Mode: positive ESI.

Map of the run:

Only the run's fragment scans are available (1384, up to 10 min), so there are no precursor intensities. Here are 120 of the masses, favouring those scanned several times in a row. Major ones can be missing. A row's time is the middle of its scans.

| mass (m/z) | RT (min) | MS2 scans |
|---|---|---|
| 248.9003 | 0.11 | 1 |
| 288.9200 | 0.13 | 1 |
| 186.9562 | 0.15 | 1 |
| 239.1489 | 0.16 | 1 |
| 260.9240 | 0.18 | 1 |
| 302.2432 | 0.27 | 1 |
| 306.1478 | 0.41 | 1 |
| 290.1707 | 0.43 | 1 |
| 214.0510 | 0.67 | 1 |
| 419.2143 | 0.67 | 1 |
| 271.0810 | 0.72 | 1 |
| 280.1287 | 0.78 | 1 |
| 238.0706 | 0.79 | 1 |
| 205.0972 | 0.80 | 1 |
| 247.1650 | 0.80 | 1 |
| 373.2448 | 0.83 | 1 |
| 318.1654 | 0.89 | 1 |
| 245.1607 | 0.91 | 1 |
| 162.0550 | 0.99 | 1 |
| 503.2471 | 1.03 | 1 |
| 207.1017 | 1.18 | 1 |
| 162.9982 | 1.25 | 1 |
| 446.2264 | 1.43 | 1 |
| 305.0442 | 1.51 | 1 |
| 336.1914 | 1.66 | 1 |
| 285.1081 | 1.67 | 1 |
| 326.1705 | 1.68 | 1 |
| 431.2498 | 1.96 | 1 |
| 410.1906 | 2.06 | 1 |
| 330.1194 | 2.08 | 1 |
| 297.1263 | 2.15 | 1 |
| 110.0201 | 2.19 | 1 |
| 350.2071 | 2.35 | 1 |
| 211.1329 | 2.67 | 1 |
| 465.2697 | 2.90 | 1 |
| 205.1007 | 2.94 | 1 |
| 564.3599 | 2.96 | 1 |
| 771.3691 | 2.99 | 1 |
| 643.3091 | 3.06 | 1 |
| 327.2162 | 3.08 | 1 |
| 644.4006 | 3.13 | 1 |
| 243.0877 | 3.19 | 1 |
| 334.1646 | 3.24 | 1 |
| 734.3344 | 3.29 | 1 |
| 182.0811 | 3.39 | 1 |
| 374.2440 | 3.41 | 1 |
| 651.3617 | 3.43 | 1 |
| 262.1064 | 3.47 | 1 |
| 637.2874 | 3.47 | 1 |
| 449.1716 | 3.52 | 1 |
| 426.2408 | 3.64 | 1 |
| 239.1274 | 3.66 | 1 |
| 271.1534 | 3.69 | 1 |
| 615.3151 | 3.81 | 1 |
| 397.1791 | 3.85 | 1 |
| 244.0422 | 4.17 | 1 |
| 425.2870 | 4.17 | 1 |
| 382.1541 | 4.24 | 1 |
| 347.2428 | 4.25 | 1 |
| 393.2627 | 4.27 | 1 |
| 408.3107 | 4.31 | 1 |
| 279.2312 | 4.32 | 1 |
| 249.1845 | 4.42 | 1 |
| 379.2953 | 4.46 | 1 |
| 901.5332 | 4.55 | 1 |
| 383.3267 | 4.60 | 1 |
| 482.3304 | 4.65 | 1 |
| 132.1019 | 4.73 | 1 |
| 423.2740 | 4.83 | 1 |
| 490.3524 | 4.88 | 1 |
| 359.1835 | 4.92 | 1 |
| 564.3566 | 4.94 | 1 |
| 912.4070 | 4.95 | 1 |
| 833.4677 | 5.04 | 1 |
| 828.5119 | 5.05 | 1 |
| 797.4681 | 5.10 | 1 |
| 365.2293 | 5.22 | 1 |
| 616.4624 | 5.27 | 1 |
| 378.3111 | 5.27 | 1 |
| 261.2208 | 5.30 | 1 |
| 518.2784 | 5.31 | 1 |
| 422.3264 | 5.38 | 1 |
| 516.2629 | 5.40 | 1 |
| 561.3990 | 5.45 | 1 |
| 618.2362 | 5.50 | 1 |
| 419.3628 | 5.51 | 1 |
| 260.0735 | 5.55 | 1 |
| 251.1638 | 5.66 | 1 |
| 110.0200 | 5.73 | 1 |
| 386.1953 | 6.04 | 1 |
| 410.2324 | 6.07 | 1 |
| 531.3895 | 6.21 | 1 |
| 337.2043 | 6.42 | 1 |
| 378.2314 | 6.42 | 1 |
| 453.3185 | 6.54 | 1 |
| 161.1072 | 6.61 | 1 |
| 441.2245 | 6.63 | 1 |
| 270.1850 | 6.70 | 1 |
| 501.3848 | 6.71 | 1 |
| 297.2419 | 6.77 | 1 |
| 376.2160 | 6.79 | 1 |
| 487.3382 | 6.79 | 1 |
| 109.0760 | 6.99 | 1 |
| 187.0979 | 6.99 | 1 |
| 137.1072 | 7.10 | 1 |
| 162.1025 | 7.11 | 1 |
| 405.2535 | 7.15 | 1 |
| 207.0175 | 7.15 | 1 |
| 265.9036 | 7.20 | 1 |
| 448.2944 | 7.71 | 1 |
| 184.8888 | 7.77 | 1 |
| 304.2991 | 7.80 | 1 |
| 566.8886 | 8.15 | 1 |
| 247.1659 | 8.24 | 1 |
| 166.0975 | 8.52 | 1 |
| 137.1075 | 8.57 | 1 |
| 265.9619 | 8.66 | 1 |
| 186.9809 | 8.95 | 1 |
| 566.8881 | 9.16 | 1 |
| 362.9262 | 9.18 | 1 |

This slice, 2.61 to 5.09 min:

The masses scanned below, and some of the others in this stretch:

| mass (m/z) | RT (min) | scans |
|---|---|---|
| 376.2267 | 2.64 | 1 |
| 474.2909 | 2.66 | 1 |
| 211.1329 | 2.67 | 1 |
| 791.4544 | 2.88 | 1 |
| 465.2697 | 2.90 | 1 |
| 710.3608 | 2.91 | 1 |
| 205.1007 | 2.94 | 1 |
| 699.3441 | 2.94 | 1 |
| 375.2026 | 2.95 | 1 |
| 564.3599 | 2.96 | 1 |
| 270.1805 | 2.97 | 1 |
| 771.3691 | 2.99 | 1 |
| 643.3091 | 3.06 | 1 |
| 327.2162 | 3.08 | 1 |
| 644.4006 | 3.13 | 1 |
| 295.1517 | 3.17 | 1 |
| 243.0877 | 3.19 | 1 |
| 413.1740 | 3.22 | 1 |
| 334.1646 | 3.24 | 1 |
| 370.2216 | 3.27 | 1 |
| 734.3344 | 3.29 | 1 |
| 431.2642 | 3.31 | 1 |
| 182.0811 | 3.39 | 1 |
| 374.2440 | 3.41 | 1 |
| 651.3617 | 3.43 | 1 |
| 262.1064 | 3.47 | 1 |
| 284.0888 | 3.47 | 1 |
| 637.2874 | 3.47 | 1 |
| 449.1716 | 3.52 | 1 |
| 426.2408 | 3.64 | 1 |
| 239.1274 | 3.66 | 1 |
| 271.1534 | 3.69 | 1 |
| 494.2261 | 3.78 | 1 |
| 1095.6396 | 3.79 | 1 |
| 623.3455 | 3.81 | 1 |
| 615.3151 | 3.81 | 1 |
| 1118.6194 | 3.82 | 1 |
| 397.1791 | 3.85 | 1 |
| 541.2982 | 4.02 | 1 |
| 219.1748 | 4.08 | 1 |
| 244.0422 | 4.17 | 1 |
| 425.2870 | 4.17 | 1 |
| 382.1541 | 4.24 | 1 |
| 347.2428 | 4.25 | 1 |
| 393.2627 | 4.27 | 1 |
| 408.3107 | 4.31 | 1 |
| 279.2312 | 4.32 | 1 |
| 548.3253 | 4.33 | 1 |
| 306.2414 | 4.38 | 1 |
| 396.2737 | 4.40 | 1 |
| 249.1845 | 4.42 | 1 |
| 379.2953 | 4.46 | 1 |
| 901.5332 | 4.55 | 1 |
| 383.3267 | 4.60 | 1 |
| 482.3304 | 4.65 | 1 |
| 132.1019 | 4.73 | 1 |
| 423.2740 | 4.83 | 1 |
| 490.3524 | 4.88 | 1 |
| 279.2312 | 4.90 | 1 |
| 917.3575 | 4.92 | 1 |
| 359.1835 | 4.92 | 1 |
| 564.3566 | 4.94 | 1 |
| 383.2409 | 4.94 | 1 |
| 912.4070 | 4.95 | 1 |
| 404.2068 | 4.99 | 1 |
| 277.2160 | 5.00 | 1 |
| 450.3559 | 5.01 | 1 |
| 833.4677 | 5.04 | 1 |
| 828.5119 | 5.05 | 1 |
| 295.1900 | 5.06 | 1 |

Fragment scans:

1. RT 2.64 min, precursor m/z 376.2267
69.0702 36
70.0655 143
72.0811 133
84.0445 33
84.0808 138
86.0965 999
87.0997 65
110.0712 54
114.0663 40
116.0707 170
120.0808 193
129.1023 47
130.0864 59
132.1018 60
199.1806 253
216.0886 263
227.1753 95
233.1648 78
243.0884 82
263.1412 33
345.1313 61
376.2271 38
Tentatively Leu-Ile-Met, CCC(C)C(NC(=O)C(N)CC(C)C)C(=O)NC(CCSC)C(=O)O or a related isomer (C17H33N3O4S, [M+H]+). (p = 0.52).
Peak formulas, by exact mass:
- 70.0655: C4H8N+
- 72.0811: C4H10N+
- 84.0808: C5H10N+
- 86.0965: C5H12N+
- 110.0712: C5H8N3+
- 116.0707: C5H10NO2+
- 120.0808: C8H10N+
- 129.1023: C6H13N2O+
- 130.0864: C6H12NO2+
- 132.1018: C6H14NO2+
- 199.1806: C11H23N2O+
- 227.1753: C12H23N2O2+
- 233.1648: C14H21N2O+
- 376.2271: C17H34N3O4S+ (precursor)

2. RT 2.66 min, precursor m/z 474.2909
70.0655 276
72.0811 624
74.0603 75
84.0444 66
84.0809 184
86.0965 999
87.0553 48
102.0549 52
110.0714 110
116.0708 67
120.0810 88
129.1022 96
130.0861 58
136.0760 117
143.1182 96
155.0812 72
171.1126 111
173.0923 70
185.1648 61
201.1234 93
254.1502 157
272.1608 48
By mass alone: 143.1182 C7H15N2O+, 136.0760 C8H10NO+, 120.0810 C8H10N+, 116.0708 C5H10NO2+, 102.0549 C4H8NO2+, 86.0965 C5H12N+, 84.0809 C5H10N+, 84.0444 C4H6NO+, 74.0603 C3H8NO+, 72.0811 C4H10N+, 70.0655 C4H8N+. Possible markers: 86.0965 (leucine or isoleucine immonium), 84.0809 (lysine or pipecolate immonium), 70.0655 (proline immonium).

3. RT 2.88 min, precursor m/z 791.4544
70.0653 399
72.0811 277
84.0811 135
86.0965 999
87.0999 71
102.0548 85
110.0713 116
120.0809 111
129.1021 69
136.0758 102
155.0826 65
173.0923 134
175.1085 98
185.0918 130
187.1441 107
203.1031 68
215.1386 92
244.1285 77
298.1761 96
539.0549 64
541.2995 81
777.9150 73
By mass alone: 173.0923 C7H13N2O3+, 136.0758 C8H10NO+, 120.0809 C8H10N+, 102.0548 C4H8NO2+, 86.0965 C5H12N+, 84.0811 C5H10N+, 72.0811 C4H10N+, 70.0653 C4H8N+. Possible markers: 86.0965 (leucine or isoleucine immonium), 70.0653 (proline immonium).

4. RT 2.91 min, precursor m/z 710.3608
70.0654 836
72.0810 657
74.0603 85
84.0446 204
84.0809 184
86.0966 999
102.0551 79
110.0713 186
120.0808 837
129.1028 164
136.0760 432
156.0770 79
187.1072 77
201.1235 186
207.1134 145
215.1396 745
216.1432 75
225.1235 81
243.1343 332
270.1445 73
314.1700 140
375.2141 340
By mass alone: 136.0760 C8H10NO+, 129.1028 C6H13N2O+, 120.0808 C8H10N+, 110.0713 C5H8N3+, 102.0551 C4H8NO2+, 86.0966 C5H12N+, 84.0809 C5H10N+, 84.0446 C4H6NO+, 74.0603 C3H8NO+, 72.0810 C4H10N+, 70.0654 C4H8N+. Possible markers: 136.0760 (tyrosine immonium), 120.0808 (phenylalanine immonium), 110.0713 (histidine immonium).

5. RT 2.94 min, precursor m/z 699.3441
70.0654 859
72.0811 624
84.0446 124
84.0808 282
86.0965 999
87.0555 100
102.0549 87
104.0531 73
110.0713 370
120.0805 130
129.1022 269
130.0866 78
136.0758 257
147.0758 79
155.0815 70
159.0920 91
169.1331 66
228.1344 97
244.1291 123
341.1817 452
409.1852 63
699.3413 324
By mass alone: 159.0920 C10H11N2+, 147.0758 C5H11N2O3+, 136.0758 C8H10NO+, 130.0866 C6H12NO2+, 120.0805 C8H10N+, 110.0713 C5H8N3+, 102.0549 C4H8NO2+, 87.0555 C3H7N2O+, 86.0965 C5H12N+, 84.0808 C5H10N+, 84.0446 C4H6NO+, 72.0811 C4H10N+, 70.0654 C4H8N+. Possible markers: 136.0758 (tyrosine immonium), 110.0713 (histidine immonium), 86.0965 (leucine or isoleucine immonium).

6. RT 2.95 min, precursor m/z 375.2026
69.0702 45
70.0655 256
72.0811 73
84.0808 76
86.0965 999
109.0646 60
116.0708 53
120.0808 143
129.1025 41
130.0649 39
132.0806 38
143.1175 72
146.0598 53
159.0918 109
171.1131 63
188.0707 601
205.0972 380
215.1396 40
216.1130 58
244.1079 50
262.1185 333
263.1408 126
Tentatively CCC(C)C(N)C(=O)NCC(=O)NC(Cc1c[nH]c2ccccc12)C(=O)O or a related isomer (C19H26N4O4, [M+H]+). (p = 0.52).
Possible structures for C19H26N4O4 [M+H]+ (probability):
- CCC(C)C(N)C(=O)NCC(=O)NC(Cc1c[nH]c2ccccc12)C(=O)O, p=28%
- something else, p=72%
Peak formulas, by exact mass:
- 69.0702: C5H9+
- 70.0655: C4H8N+
- 72.0811: C4H10N+
- 84.0808: C5H10N+
- 86.0965: C5H12N+
- 109.0646: C7H9O+
- 116.0708: C5H10NO2+
- 120.0808: C8H10N+
- 129.1025: C6H13N2O+
- 143.1175: C7H15N2O+
- 146.0598: C9H8NO+
- 159.0918: C10H11N2+
- 171.1131: C8H15N2O2+
- 188.0707: C11H10NO2+
- 205.0972: C11H13N2O2+
- 215.1396: C10H19N2O3+
- 216.1130: C12H14N3O+
- 244.1079: C13H14N3O2+
- 262.1185: C13H16N3O3+
- 263.1408: C17H17N3+•

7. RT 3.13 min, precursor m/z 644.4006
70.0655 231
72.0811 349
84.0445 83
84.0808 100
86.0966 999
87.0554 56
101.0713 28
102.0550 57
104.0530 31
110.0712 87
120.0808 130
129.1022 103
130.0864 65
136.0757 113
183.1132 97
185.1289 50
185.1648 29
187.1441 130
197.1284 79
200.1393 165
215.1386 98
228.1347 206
By mass alone: 130.0864 C6H12NO2+, 120.0808 C8H10N+, 110.0712 C5H8N3+, 102.0550 C4H8NO2+, 87.0554 C3H7N2O+, 86.0966 C5H12N+, 84.0808 C5H10N+, 84.0445 C4H6NO+, 72.0811 C4H10N+, 70.0655 C4H8N+. Possible markers: 86.0966 (leucine or isoleucine immonium), 70.0655 (proline immonium).

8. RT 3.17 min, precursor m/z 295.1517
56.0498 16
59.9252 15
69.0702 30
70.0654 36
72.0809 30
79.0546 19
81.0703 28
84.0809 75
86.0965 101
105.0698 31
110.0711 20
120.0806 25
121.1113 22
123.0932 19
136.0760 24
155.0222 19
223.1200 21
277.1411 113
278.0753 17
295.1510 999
Candidate ion formulas, none certain: C12H19N6O3+, score 0.27. Precursor loses H2O to 277.1411. By mass alone: 136.0760 C8H10NO+, 120.0806 C8H10N+, 110.0711 C5H8N3+, 105.0698 C8H9+, 86.0965 C5H12N+, 84.0809 C5H10N+, 81.0703 C6H9+, 79.0546 C6H7+, 72.0809 C4H10N+, 70.0654 C4H8N+, 69.0702 C5H9+, 56.0498 C3H6N+. Possible markers: 136.0760 (tyrosine immonium), 120.0806 (phenylalanine immonium), 110.0711 (histidine immonium).

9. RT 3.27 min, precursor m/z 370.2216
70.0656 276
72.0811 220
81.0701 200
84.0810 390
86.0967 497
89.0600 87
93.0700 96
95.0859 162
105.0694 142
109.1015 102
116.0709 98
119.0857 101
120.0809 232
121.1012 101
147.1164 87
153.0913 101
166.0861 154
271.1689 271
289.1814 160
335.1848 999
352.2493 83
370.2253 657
Candidate ion formulas, none certain: C19H32NO6+, score 0.85. Assuming C19H32NO6+: assigned product ions: 335.1848 C19H27O5+, 289.1814 C18H25O3+, 271.1689 C18H23O2+, 166.0861 C9H12NO2+, 153.0913 C9H13O2+, 147.1164 C11H15+, 121.1012 C9H13+, 119.0857 C9H11+, 109.1015 C8H13+, 105.0694 C8H9+, 95.0859 C7H11+, 93.0700 C7H9+, 89.0600 C4H9O2+, 81.0701 C6H9+. Precursor loses H2O + NH3 to 335.1848.

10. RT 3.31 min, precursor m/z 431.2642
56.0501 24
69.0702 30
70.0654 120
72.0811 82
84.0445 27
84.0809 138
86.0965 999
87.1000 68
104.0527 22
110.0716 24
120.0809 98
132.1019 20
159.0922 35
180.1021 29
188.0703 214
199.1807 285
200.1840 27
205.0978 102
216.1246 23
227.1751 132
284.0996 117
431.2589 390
C23H35N4O4+; most likely C23H34N4O4 as [M+H]+. No structure assigned. (p = 0.97).
Possible structures for C23H34N4O4 [M+H]+ (probability):
- CC(C)CC(N)C(=O)NC(CC(C)C)C(=O)NC(Cc1c[nH]c2ccccc12)C(=O)O, p=17%
- CCC(C)C(N)C(=O)NC(CC(C)C)C(=O)NC(Cc1c[nH]c2ccccc12)C(=O)O, p=12%
- CCC(C)C(NC(=O)C(N)CC(C)C)C(=O)NC(Cc1c[nH]c2ccccc12)C(=O)O, p=10%
- CCC(C)C(N)C(=O)NC(C(=O)NC(Cc1c[nH]c2ccccc12)C(=O)O)C(C)CC, p=8%
- something else, p=53%
Peak formulas, by exact mass:
- 70.0654: C4H8N+
- 72.0811: C4H10N+
- 84.0809: C5H10N+
- 86.0965: C5H12N+
- 120.0809: C8H10N+
- 188.0703: C11H10NO2+
- 199.1807: C11H23N2O+
- 205.0978: C11H13N2O2+
- 227.1751: C12H23N2O2+

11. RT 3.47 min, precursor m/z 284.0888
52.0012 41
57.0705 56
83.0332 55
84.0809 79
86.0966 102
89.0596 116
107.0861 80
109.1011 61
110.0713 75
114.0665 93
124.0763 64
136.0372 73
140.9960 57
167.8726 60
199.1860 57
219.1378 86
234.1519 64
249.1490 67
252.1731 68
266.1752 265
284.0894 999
Best ion formula, uncertain: C14H15NNaO4+. This scan alone may not settle the call.

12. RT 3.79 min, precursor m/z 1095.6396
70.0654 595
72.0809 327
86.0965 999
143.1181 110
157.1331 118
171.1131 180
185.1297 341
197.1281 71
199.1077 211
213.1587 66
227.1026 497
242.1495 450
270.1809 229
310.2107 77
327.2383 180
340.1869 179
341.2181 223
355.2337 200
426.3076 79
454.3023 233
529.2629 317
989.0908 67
C50H87N12O15+; most likely C50H86N12O15 as [M+H]+. No structure assigned. (p = 0.73).
Peak formulas, by exact mass:
- 70.0654: C4H8N+
- 72.0809: C4H10N+
- 86.0965: C5H12N+
- 143.1181: C7H15N2O+
- 157.1331: C8H17N2O+
- 171.1131: C8H15N2O2+
- 197.1281: C10H17N2O2+
- 199.1077: C9H15N2O3+
- 227.1026: C10H15N2O4+
- 242.1495: C11H20N3O3+
- 270.1809: C13H24N3O3+
- 310.2107: C12H24N9O+

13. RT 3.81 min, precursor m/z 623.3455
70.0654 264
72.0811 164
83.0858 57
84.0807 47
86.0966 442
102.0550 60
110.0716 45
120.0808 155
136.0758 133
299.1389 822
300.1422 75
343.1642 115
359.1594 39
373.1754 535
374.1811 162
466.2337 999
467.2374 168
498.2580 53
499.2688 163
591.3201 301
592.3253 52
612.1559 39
C34H47N4O7+; most likely C34H46N4O7 as [M+H]+. No structure assigned. (p = 0.82). Class: Tetrapyrroles and derivatives.
Peak formulas, by exact mass:
- 70.0654: C4H8N+
- 72.0811: C4H10N+
- 83.0858: C6H11+
- 84.0807: C5H10N+
- 86.0966: C5H12N+
- 102.0550: C4H8NO2+
- 110.0716: C5H8N3+
- 120.0808: C8H10N+
- 136.0758: C8H10NO+
- 299.1389: C17H19N2O3+
- 343.1642: C19H23N2O4+
- 373.1754: C20H25N2O5+
- 466.2337: C26H32N3O5+
- 498.2580: C27H36N3O6+
- 499.2688: C29H39O7+
- 591.3201: C33H43N4O6+

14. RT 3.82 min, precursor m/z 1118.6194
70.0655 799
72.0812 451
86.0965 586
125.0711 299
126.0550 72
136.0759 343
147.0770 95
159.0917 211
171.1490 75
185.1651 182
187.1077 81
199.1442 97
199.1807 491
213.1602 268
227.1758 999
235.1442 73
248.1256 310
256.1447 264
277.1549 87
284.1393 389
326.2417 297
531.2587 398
C56H84N11O13+; most likely C56H83N11O13 as [M+H]+. No structure assigned. (p = 0.73).
Possible structures for C56H83N11O13 [M+H]+ (probability):
- CC(C)CC(N)C(=O)NC(CC(C)C)C(=O)NC(C(=O)NC(C(=O)NC(Cc1ccc(O)cc1)C(=O)N1CCCC1C(=O)NC(Cc1c[nH]c2ccccc12)C(=O)NC(C(=O)NC(CCC(N)=O)C(=O)O)C(C)O)C(C)C)C(C)C (in silico), p=16%
- something else, p=84%
Peak formulas, by exact mass:
- 70.0655: C4H8N+
- 72.0812: C4H10N+
- 86.0965: C5H12N+
- 125.0711: C6H9N2O+
- 126.0550: C6H8NO2+
- 136.0759: C8H10NO+
- 147.0770: C5H11N2O3+
- 159.0917: C10H11N2+
- 171.1490: C9H19N2O+
- 185.1651: C10H21N2O+
- 187.1077: C8H15N2O3+
- 199.1442: C10H19N2O2+
- 199.1807: C11H23N2O+
- 213.1602: C11H21N2O2+
- 227.1758: C12H23N2O2+
- 235.1442: C13H19N2O2+
- 248.1256: C10H14N7O+
- 256.1447: C15H18N3O+
- 277.1549: C15H21N2O3+
- 284.1393: C16H18N3O2+

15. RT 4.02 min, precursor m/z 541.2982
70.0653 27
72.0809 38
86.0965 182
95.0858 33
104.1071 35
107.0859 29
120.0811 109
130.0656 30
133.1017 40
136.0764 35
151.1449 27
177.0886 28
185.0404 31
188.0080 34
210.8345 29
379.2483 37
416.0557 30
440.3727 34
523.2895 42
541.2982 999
Precursor loses H2O to 523.2895. By mass alone: 136.0764 C8H10NO+, 133.1017 C10H13+, 130.0656 C9H8N+, 120.0811 C8H10N+, 107.0859 C8H11+, 104.1071 C5H14NO+, 95.0858 C7H11+, 86.0965 C5H12N+, 72.0809 C4H10N+, 70.0653 C4H8N+. Possible markers: 136.0764 (tyrosine immonium), 130.0656 (indole methylene), 120.0811 (phenylalanine immonium).

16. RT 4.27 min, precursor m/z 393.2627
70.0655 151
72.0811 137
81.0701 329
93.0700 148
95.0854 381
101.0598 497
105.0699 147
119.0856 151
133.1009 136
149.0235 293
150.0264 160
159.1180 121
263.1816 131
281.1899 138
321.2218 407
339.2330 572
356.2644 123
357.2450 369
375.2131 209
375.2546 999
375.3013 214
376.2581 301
By mass alone: 133.1009 C10H13+, 119.0856 C9H11+, 105.0699 C8H9+, 95.0854 C7H11+, 93.0700 C7H9+, 81.0701 C6H9+, 72.0811 C4H10N+, 70.0655 C4H8N+. Possible markers: 70.0655 (proline immonium).

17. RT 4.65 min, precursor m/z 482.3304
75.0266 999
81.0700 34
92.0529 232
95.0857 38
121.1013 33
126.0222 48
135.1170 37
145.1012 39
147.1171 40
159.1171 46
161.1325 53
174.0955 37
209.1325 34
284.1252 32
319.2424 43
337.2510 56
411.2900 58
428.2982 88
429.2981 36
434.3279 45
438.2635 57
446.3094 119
Tentatively CSCCNC(=O)CCC(C)C1CCC2C3C(O)C(O)C4CC(O)CCC4(C)C3CCC12C (C27H47NO4S, [M+H]+). (p = 0.56).
Possible structures for C27H47NO4S [M+H]+ (probability):
- CSCCNC(=O)CCC(C)C1CCC2C3C(O)C(O)C4CC(O)CCC4(C)C3CCC12C, p=56%
- CSCCNC(=O)CCC(C)C1CCC2C3C(O)CC4CC(O)CCC4(C)C3CC(O)C12C, p=17%
- something else, p=27%
Peak formulas, by exact mass:
- 75.0266: C3H7S+
- 92.0529: C3H10NS+
- 126.0222: C2H8NO3S+
- 147.1171: C11H15+
- 159.1171: C12H15+
- 161.1325: C12H17+
- 319.2424: C24H31+
- 337.2510: C24H33O+
- 428.2982: C27H42NOS+
- 434.3279: C26H44NO4+
- 446.3094: C27H44NO2S+

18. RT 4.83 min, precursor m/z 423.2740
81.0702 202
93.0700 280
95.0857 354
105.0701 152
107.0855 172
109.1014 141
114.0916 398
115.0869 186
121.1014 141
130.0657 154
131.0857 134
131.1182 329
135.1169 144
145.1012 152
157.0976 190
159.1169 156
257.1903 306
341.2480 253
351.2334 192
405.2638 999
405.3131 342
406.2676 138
C24H39O6+; most likely C24H38O6 as [M+H]+. No structure assigned. This scan alone may not settle the call. (p = 0.89).
Peak formulas, by exact mass:
- 81.0702: C6H9+
- 93.0700: C7H9+
- 95.0857: C7H11+
- 105.0701: C8H9+
- 107.0855: C8H11+
- 109.1014: C8H13+
- 121.1014: C9H13+
- 131.0857: C10H11+
- 135.1169: C10H15+
- 145.1012: C11H13+
- 159.1169: C12H15+
- 257.1903: C18H25O+
- 341.2480: C23H33O2+
- 351.2334: C24H31O2+
- 405.2638: C24H37O5+

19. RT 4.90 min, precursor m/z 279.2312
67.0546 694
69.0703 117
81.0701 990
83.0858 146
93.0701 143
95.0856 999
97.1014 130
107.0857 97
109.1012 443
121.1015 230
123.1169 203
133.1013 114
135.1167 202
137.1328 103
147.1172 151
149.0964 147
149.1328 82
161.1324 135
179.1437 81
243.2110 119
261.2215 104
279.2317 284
Ion formula C18H31O2+; adduct and structure open. (p = 1.00). Class: Fatty Acyls.
Peak formulas, by exact mass:
- 67.0546: C5H7+
- 69.0703: C5H9+
- 81.0701: C6H9+
- 83.0858: C6H11+
- 93.0701: C7H9+
- 95.0856: C7H11+
- 97.1014: C7H13+
- 107.0857: C8H11+
- 109.1012: C8H13+
- 121.1015: C9H13+
- 123.1169: C9H15+
- 133.1013: C10H13+
- 135.1167: C10H15+
- 137.1328: C10H17+
- 147.1172: C11H15+
- 149.0964: C10H13O+
- 149.1328: C11H17+
- 161.1324: C12H17+
- 179.1437: C12H19O+
- 243.2110: C18H27+
- 261.2215: C18H29O+
- 279.2317: C18H31O2+ (precursor)

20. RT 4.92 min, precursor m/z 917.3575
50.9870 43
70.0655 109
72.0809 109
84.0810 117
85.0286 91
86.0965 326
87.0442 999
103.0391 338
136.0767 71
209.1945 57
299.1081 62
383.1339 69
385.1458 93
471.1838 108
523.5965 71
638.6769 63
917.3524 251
By mass alone: 136.0767 C8H10NO+, 103.0391 C4H7O3+, 87.0442 C4H7O2+, 86.0965 C5H12N+, 85.0286 C4H5O2+, 84.0810 C5H10N+, 72.0809 C4H10N+, 70.0655 C4H8N+. Possible markers: 86.0965 (leucine or isoleucine immonium).

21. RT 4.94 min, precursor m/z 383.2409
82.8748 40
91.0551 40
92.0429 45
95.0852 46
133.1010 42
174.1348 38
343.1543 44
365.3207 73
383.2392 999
Ion formula C19H36NaO6+; adduct and structure open. This ion alone may not settle the call.

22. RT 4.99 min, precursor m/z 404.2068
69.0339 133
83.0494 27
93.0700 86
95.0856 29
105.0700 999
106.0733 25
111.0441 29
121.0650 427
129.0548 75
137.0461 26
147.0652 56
C22H30NO6+; most likely C22H26O6 as [M+NH4]+. No structure assigned. (p = 0.97).
Possible structures for C22H26O6 [M+NH4]+ (probability):
- Cc1ccc(C2OC3COC(c4ccc(C)cc4)OC3C(C(O)CO)O2)cc1, p=47%
- Cc1ccc(C2OCC(C(O)C(O)C3COC(c4ccc(C)cc4)O3)O2)cc1, p=9%
- Cc1ccccc1C1OC2COC(c3ccccc3C)OC2C(C(O)CO)O1, p=4%
- Cc1ccc(C2OCC(C3OC(c4ccc(C)cc4)OC3C(O)CO)O2)cc1, p=3%
- something else, p=37%
Peak formulas, by exact mass:
- 69.0339: C4H5O+
- 93.0700: C7H9+
- 105.0700: C8H9+
- 121.0650: C8H9O+
- 129.0548: C6H9O3+
- 147.0652: C6H11O4+

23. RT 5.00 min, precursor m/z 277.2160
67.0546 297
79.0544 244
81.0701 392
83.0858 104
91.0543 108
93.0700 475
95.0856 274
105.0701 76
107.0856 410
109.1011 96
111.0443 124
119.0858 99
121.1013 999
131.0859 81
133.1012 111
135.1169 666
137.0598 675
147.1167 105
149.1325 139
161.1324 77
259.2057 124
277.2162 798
Ion formula C18H29O2+; adduct and structure open. (p = 1.00). Class: Fatty Acyls.
Peak formulas, by exact mass:
- 67.0546: C5H7+
- 79.0544: C6H7+
- 81.0701: C6H9+
- 83.0858: C6H11+
- 91.0543: C7H7+
- 93.0700: C7H9+
- 95.0856: C7H11+
- 105.0701: C8H9+
- 107.0856: C8H11+
- 109.1011: C8H13+
- 111.0443: C6H7O2+
- 119.0858: C9H11+
- 121.1013: C9H13+
- 131.0859: C10H11+
- 133.1012: C10H13+
- 135.1169: C10H15+
- 137.0598: C8H9O2+
- 147.1167: C11H15+
- 149.1325: C11H17+
- 161.1324: C12H17+
- 259.2057: C18H27O+
- 277.2162: C18H29O2+ (precursor)

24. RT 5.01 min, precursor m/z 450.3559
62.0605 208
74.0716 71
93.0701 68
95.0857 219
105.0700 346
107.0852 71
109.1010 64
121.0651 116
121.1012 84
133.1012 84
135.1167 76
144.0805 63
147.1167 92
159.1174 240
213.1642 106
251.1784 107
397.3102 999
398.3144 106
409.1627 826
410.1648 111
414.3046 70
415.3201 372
Ion formula C27H48NO4+; adduct and structure open. (p = 0.91).
Peak formulas, by exact mass:
- 93.0701: C7H9+
- 95.0857: C7H11+
- 105.0700: C8H9+
- 107.0852: C8H11+
- 109.1010: C8H13+
- 121.0651: C8H9O+
- 121.1012: C9H13+
- 133.1012: C10H13+
- 135.1167: C10H15+
- 147.1167: C11H15+
- 159.1174: C12H15+
- 213.1642: C16H21+
- 397.3102: C27H41O2+
- 415.3201: C27H43O3+

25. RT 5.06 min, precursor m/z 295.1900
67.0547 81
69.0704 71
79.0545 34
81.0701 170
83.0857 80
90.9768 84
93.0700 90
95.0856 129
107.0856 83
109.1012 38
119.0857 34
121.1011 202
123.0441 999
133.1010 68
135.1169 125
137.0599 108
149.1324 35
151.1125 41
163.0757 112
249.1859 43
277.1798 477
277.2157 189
Ion formula C17H27O4+; adduct and structure open. (p = 1.00).
Peak formulas, by exact mass:
- 67.0547: C5H7+
- 69.0704: C5H9+
- 81.0701: C6H9+
- 83.0857: C6H11+
- 93.0700: C7H9+
- 95.0856: C7H11+
- 107.0856: C8H11+
- 121.1011: C9H13+
- 123.0441: C7H7O2+
- 133.1010: C10H13+
- 135.1169: C10H15+
- 137.0599: C8H9O2+
- 151.1125: C10H15O+
- 163.0757: C10H11O2+
- 249.1859: C16H25O2+
- 277.1798: C17H25O3+

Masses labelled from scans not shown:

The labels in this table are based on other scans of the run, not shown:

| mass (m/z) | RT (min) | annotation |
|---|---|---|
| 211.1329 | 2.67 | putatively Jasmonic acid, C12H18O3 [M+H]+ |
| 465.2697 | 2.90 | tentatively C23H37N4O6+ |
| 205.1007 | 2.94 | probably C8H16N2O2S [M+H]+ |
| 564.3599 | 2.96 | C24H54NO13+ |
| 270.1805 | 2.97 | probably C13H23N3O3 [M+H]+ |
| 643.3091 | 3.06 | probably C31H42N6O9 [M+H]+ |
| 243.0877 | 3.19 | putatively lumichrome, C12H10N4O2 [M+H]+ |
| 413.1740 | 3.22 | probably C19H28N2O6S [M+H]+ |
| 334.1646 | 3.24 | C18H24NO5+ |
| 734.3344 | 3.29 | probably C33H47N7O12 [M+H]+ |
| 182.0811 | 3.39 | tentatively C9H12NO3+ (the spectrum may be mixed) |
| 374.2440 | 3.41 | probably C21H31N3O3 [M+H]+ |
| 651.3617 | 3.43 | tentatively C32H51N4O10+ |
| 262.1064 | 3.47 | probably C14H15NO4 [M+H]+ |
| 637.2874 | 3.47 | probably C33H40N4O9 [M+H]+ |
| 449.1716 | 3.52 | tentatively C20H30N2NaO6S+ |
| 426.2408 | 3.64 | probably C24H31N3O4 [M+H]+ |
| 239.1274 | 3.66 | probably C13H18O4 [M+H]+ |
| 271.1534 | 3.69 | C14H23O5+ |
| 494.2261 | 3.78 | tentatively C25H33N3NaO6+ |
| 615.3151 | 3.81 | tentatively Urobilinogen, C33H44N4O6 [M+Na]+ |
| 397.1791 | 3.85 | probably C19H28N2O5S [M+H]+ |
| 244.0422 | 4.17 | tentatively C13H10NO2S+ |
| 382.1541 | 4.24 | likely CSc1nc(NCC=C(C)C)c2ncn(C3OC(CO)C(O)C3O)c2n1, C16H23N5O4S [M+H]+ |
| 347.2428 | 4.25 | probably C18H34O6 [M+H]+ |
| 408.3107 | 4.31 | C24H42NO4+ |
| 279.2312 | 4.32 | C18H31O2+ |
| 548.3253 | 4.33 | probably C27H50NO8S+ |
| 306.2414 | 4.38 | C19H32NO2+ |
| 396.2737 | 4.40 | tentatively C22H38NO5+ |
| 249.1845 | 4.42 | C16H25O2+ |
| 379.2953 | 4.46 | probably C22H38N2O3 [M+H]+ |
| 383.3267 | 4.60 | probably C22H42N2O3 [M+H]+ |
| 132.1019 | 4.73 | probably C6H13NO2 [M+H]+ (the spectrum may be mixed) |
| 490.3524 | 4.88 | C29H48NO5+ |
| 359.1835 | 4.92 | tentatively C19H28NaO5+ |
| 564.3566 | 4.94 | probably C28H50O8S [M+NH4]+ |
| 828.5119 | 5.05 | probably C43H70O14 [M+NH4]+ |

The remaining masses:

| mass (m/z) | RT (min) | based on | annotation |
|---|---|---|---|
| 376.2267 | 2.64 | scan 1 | tentatively Leu-Ile-Met or an isomer, C17H33N3O4S [M+H]+ |
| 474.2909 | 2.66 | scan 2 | unassigned |
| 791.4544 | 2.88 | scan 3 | unassigned |
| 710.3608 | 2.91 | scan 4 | unassigned |
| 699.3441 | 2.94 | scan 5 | unassigned |
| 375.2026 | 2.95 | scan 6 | tentatively CCC(C)C(N)C(=O)NCC(=O)NC(Cc1c[nH]c2ccccc12)C(=O)O or an isomer, C19H26N4O4 [M+H]+ |
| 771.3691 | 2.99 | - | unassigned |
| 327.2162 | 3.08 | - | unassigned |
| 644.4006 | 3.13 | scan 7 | unassigned |
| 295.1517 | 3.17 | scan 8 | unassigned |
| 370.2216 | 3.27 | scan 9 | unassigned |
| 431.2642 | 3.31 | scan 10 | probably C23H34N4O4 [M+H]+ |
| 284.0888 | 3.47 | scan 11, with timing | probably [M+Na]+ of the molecule that gives 262.1064 (C14H15NO4) |
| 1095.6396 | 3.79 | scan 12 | probably C50H86N12O15 [M+H]+ |
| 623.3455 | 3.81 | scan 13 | probably C34H46N4O7 [M+H]+ |
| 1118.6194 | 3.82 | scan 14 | probably C56H83N11O13 [M+H]+ |
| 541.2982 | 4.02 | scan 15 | unassigned |
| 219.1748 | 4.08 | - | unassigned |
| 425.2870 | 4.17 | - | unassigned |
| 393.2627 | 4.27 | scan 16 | unassigned |
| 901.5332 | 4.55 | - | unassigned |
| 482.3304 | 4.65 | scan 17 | tentatively CSCCNC(=O)CCC(C)C1CCC2C3C(O)C(O)C4CC(O)CCC4(C)C3CCC12C, C27H47NO4S [M+H]+ |
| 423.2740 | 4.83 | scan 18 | probably C24H38O6 [M+H]+ |
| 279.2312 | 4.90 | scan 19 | C18H31O2+ |
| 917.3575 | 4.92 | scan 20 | unassigned |
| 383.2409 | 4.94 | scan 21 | probably C19H36NaO6+ |
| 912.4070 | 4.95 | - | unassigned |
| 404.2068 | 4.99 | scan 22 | probably C22H26O6 [M+NH4]+ |
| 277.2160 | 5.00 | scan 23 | C18H29O2+ |
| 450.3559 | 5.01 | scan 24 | C27H48NO4+ |
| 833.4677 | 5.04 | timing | probably [M+Na]+ of the molecule that gives 828.5119 (C43H70O14) |
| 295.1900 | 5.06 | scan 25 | C17H27O4+ |

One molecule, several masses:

- At 3.47 min, 2 masses probably come from one molecule, C14H15NO4: 262.1064 [M+H]+ and 284.0888 [M+Na]+.
- At 5.05 min, 2 masses probably come from one molecule, C43H70O14: 828.5119 [M+NH4]+ and 833.4677 [M+Na]+.